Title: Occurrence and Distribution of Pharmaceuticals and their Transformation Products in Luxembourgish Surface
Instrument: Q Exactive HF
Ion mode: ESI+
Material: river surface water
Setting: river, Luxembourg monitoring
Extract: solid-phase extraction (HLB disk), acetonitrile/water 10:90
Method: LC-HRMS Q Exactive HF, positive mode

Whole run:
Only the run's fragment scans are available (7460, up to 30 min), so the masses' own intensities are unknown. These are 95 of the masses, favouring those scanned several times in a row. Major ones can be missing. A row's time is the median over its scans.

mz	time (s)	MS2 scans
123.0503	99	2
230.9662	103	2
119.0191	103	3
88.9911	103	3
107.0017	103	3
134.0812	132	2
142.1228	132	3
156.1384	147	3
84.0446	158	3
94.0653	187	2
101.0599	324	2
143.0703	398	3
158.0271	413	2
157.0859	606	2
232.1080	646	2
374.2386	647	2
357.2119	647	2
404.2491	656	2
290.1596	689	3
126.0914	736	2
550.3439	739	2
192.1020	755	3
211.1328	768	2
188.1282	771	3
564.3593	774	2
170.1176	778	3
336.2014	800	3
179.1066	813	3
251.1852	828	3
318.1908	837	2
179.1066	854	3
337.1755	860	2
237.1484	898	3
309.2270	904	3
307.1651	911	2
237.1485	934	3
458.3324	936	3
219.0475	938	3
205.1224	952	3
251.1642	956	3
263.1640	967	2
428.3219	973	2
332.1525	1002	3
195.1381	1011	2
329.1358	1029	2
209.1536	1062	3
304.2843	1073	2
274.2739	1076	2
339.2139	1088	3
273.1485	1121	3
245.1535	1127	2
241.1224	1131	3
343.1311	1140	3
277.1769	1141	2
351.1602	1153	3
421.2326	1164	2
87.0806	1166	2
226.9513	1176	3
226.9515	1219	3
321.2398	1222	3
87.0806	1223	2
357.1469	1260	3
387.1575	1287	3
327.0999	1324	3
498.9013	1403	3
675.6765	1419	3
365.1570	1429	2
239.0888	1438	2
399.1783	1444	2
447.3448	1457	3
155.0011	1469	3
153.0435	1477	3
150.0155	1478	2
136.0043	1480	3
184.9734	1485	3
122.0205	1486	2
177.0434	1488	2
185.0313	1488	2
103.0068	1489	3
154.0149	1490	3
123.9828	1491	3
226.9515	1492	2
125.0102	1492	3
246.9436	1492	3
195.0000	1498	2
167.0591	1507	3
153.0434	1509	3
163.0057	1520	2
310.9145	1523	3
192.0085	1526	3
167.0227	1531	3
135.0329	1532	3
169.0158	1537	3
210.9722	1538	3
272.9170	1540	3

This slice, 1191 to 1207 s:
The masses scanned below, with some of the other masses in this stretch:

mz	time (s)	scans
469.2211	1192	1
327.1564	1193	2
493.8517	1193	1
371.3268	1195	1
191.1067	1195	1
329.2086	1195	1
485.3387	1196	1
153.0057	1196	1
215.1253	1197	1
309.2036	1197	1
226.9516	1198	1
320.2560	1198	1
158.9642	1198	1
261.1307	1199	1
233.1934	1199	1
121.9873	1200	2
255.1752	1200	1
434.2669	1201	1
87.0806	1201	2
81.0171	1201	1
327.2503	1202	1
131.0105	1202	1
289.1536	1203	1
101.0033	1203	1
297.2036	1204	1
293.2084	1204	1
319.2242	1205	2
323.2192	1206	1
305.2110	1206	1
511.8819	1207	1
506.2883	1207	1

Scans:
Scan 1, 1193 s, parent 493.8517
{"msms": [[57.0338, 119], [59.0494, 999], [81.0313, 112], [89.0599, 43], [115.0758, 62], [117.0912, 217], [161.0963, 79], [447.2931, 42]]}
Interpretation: Fragments with one fitting formula: 117.0912 C6H13O2+, 115.0758 C6H11O2+, 59.0494 C3H7O+, 57.0338 C3H5O+.

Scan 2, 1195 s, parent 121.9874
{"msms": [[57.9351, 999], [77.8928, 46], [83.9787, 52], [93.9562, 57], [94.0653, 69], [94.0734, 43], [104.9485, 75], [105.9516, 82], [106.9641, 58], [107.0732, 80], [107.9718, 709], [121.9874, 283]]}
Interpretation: Likely inorganic or metal-containing ion.

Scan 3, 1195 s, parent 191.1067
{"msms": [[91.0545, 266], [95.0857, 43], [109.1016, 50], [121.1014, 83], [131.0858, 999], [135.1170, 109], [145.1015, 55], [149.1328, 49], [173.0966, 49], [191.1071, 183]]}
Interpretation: The ion is C12H15O2+.
Peak assignments: 91.0545 = C7H7+; 95.0857 = C7H11+; 109.1016 = C8H13+; 121.1014 = C9H13+; 131.0858 = C10H11+; 135.1170 = C10H15+; 145.1015 = C11H13+; 173.0966 = C12H13O+; 191.1071 = C12H15O2+ (precursor)

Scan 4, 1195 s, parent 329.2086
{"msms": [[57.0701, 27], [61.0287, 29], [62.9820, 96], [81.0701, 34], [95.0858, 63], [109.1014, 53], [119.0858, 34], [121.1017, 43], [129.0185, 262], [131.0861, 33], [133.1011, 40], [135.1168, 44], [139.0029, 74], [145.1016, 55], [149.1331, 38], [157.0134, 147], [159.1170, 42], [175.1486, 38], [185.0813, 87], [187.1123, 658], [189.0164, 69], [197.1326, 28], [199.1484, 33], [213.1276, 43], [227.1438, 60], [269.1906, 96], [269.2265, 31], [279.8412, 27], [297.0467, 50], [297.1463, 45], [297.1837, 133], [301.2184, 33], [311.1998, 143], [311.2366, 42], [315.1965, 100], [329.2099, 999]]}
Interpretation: Neutral losses: CH4O to 297.1837. Fragments with one fitting formula: 159.1170 C12H15+, 149.1331 C11H17+, 145.1016 C11H13+, 135.1168 C10H15+, 133.1011 C10H13+, 131.0861 C10H11+, 121.1017 C9H13+, 119.0858 C9H11+, 109.1014 C8H13+, 95.0858 C7H11+, 81.0701 C6H9+.

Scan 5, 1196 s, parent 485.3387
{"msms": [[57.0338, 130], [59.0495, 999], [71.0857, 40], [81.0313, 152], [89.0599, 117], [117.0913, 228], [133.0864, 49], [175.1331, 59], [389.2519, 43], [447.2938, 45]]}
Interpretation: Fragments with one fitting formula: 117.0913 C6H13O2+, 89.0599 C4H9O2+, 59.0495 C3H7O+, 57.0338 C3H5O+. Candidate ion formulas, none certain: C29H45N2O4+ 0.09.

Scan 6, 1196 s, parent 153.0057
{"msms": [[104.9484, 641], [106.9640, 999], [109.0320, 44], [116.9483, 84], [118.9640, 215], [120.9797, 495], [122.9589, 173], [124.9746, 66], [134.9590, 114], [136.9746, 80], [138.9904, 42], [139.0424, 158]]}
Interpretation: Likely inorganic or metal-containing ion.

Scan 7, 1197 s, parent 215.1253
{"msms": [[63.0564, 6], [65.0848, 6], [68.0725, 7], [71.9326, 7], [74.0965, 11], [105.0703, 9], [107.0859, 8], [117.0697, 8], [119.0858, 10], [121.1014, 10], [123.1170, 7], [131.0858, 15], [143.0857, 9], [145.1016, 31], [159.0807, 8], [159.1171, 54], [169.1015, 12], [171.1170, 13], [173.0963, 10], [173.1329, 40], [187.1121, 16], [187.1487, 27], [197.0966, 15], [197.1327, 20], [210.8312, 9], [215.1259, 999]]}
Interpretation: Fragments with one fitting formula: 74.0965 C4H12N+.

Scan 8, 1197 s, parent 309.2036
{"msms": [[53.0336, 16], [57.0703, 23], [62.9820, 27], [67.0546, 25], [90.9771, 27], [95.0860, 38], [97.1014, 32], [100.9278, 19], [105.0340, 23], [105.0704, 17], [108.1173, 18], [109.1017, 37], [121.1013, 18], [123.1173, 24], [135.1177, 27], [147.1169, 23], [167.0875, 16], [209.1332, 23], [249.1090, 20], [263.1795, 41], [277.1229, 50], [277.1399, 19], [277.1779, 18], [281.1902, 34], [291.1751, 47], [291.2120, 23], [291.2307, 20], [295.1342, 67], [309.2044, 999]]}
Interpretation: Neutral losses: CH4O to 277.1779. Fragments with one fitting formula: 123.1173 C9H15+, 109.1017 C8H13+, 105.0704 C8H9+, 97.1014 C7H13+, 95.0860 C7H11+, 67.0546 C5H7+, 57.0703 C4H9+.

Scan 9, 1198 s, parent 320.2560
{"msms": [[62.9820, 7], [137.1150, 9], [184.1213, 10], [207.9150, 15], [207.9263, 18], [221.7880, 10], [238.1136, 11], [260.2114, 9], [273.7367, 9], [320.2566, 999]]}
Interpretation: The ion is C18H35NNaO2+. Another ion of the same compound would help confirm this.

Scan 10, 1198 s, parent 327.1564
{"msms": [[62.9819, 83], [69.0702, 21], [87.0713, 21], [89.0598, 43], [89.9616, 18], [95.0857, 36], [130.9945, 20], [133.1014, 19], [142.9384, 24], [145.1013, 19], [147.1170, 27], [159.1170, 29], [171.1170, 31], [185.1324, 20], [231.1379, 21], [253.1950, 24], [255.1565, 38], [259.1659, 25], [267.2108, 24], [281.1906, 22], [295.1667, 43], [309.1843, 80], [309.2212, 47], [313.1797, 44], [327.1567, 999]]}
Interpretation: Ion C18H24NaO4+, likely [M+Na]+ of C18H24O4; structure open.

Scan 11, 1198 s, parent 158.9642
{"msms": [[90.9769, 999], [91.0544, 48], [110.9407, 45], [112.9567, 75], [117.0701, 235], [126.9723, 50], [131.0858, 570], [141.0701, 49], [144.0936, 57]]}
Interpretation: Likely salt cluster ion.

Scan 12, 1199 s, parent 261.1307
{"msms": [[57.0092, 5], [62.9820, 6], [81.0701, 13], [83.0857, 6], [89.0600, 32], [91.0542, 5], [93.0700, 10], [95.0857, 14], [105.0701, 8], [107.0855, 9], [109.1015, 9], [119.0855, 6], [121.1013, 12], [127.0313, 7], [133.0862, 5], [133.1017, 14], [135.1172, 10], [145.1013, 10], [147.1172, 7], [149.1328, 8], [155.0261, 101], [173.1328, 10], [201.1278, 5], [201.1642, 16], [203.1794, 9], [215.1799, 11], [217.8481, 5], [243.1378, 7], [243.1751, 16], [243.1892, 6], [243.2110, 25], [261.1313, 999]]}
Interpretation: Fragments with one fitting formula: 173.1328 C13H17+, 149.1328 C11H17+, 147.1172 C11H15+, 145.1013 C11H13+, 135.1172 C10H15+, 133.1017 C10H13+, 133.0862 C6H13O3+, 121.1013 C9H13+, 119.0855 C9H11+, 109.1015 C8H13+, 107.0855 C8H11+, 105.0701 C8H9+, 95.0857 C7H11+, 93.0700 C7H9+, 91.0542 C7H7+, 89.0600 C4H9O2+, 83.0857 C6H11+, 81.0701 C6H9+. Often a marker: 89.0600 (polyethylene glycol unit); isomers are possible.

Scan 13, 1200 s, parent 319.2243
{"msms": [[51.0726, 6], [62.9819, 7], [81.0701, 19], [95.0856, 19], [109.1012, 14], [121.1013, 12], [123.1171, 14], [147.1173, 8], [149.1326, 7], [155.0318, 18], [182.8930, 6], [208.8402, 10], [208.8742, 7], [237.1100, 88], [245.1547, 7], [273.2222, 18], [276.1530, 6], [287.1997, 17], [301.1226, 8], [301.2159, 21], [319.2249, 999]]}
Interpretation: Ion formula probably C18H32NaO3+. This scan alone may not settle the call.

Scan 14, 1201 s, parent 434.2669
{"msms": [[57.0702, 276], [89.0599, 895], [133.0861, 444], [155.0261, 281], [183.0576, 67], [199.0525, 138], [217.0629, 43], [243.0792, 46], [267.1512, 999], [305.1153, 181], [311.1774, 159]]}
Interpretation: Ion C22H41ClNO5+, likely [M+NH4]+ of C22H37ClO5; structure open. Class: Benzene and substituted derivatives.
Peak assignments: 57.0702 = C4H9+; 155.0261 = C8H8ClO+; 183.0576 = C10H12ClO+; 199.0525 = C10H12ClO2+; 217.0629 = C10H14ClO3+; 305.1153 = C14H22ClO5+
Chance of each structure for C22H37ClO5 [M+NH4]+: 0.22 CC(C)(C)CC(C)(C)c1ccc(OCCOCCOCCOCCO)c(Cl)c1 (in silico); 0.78 something else

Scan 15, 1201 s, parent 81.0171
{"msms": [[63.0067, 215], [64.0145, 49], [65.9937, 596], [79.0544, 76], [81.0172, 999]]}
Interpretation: Neutral losses: H2O to 63.0067.

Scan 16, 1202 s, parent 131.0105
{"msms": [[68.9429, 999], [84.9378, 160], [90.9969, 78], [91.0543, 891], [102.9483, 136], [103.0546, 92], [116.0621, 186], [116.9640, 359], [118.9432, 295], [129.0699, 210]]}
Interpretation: Likely inorganic or metal-containing ion. This scan alone may not settle the call.

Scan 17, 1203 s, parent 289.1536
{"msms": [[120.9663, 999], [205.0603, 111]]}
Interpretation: Ion formula probably C12H27NaO4P+.

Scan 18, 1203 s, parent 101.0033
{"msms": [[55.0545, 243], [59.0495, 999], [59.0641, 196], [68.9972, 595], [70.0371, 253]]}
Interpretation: The ion is C2H6NaOS+. Another ion of the same compound would help confirm this.

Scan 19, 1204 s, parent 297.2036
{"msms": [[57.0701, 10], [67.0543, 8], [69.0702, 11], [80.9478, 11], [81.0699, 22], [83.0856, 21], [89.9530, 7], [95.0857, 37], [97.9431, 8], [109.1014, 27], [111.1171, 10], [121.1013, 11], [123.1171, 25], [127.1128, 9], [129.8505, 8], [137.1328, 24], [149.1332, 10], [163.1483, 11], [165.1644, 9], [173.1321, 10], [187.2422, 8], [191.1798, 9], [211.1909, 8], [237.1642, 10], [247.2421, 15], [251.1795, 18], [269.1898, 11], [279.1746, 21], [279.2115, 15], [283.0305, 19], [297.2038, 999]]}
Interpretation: Fragments with one fitting formula: 127.1128 C8H15O+, 111.1171 C8H15+, 95.0857 C7H11+, 83.0856 C6H11+, 81.0699 C6H9+, 69.0702 C5H9+, 67.0543 C5H7+, 57.0701 C4H9+.

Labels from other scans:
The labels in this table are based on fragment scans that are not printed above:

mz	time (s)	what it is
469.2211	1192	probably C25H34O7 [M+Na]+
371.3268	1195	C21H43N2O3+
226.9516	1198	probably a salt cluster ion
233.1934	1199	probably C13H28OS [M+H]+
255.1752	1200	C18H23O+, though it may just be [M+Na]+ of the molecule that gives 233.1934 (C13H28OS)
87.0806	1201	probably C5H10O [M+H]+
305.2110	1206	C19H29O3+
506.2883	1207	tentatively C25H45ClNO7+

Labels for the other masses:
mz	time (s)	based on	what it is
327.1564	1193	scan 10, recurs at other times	probably C18H24O4 [M+Na]+ (perhaps background, or a peak's tail)
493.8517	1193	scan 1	no label
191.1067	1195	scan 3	C12H15O2+
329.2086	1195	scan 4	no label
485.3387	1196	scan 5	no label
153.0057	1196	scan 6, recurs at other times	probably an inorganic or metal-containing ion (perhaps background, or a peak's tail)
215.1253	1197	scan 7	no label
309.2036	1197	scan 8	no label
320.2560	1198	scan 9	probably C18H35NNaO2+
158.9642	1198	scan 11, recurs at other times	probably a salt cluster ion (perhaps background, or a peak's tail)
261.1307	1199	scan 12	no label
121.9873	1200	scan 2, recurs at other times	probably an inorganic or metal-containing ion (perhaps background, or a peak's tail)
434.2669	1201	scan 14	probably C22H37ClO5 [M+NH4]+
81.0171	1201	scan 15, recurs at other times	no label (perhaps background, or a peak's tail)
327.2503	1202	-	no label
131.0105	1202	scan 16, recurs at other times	probably an inorganic or metal-containing ion (perhaps background, or a peak's tail)
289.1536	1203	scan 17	tentatively C12H27NaO4P+
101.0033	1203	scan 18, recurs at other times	probably C2H6NaOS+ (perhaps background, or a peak's tail)
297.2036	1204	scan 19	no label
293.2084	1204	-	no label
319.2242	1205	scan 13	tentatively C18H32NaO3+
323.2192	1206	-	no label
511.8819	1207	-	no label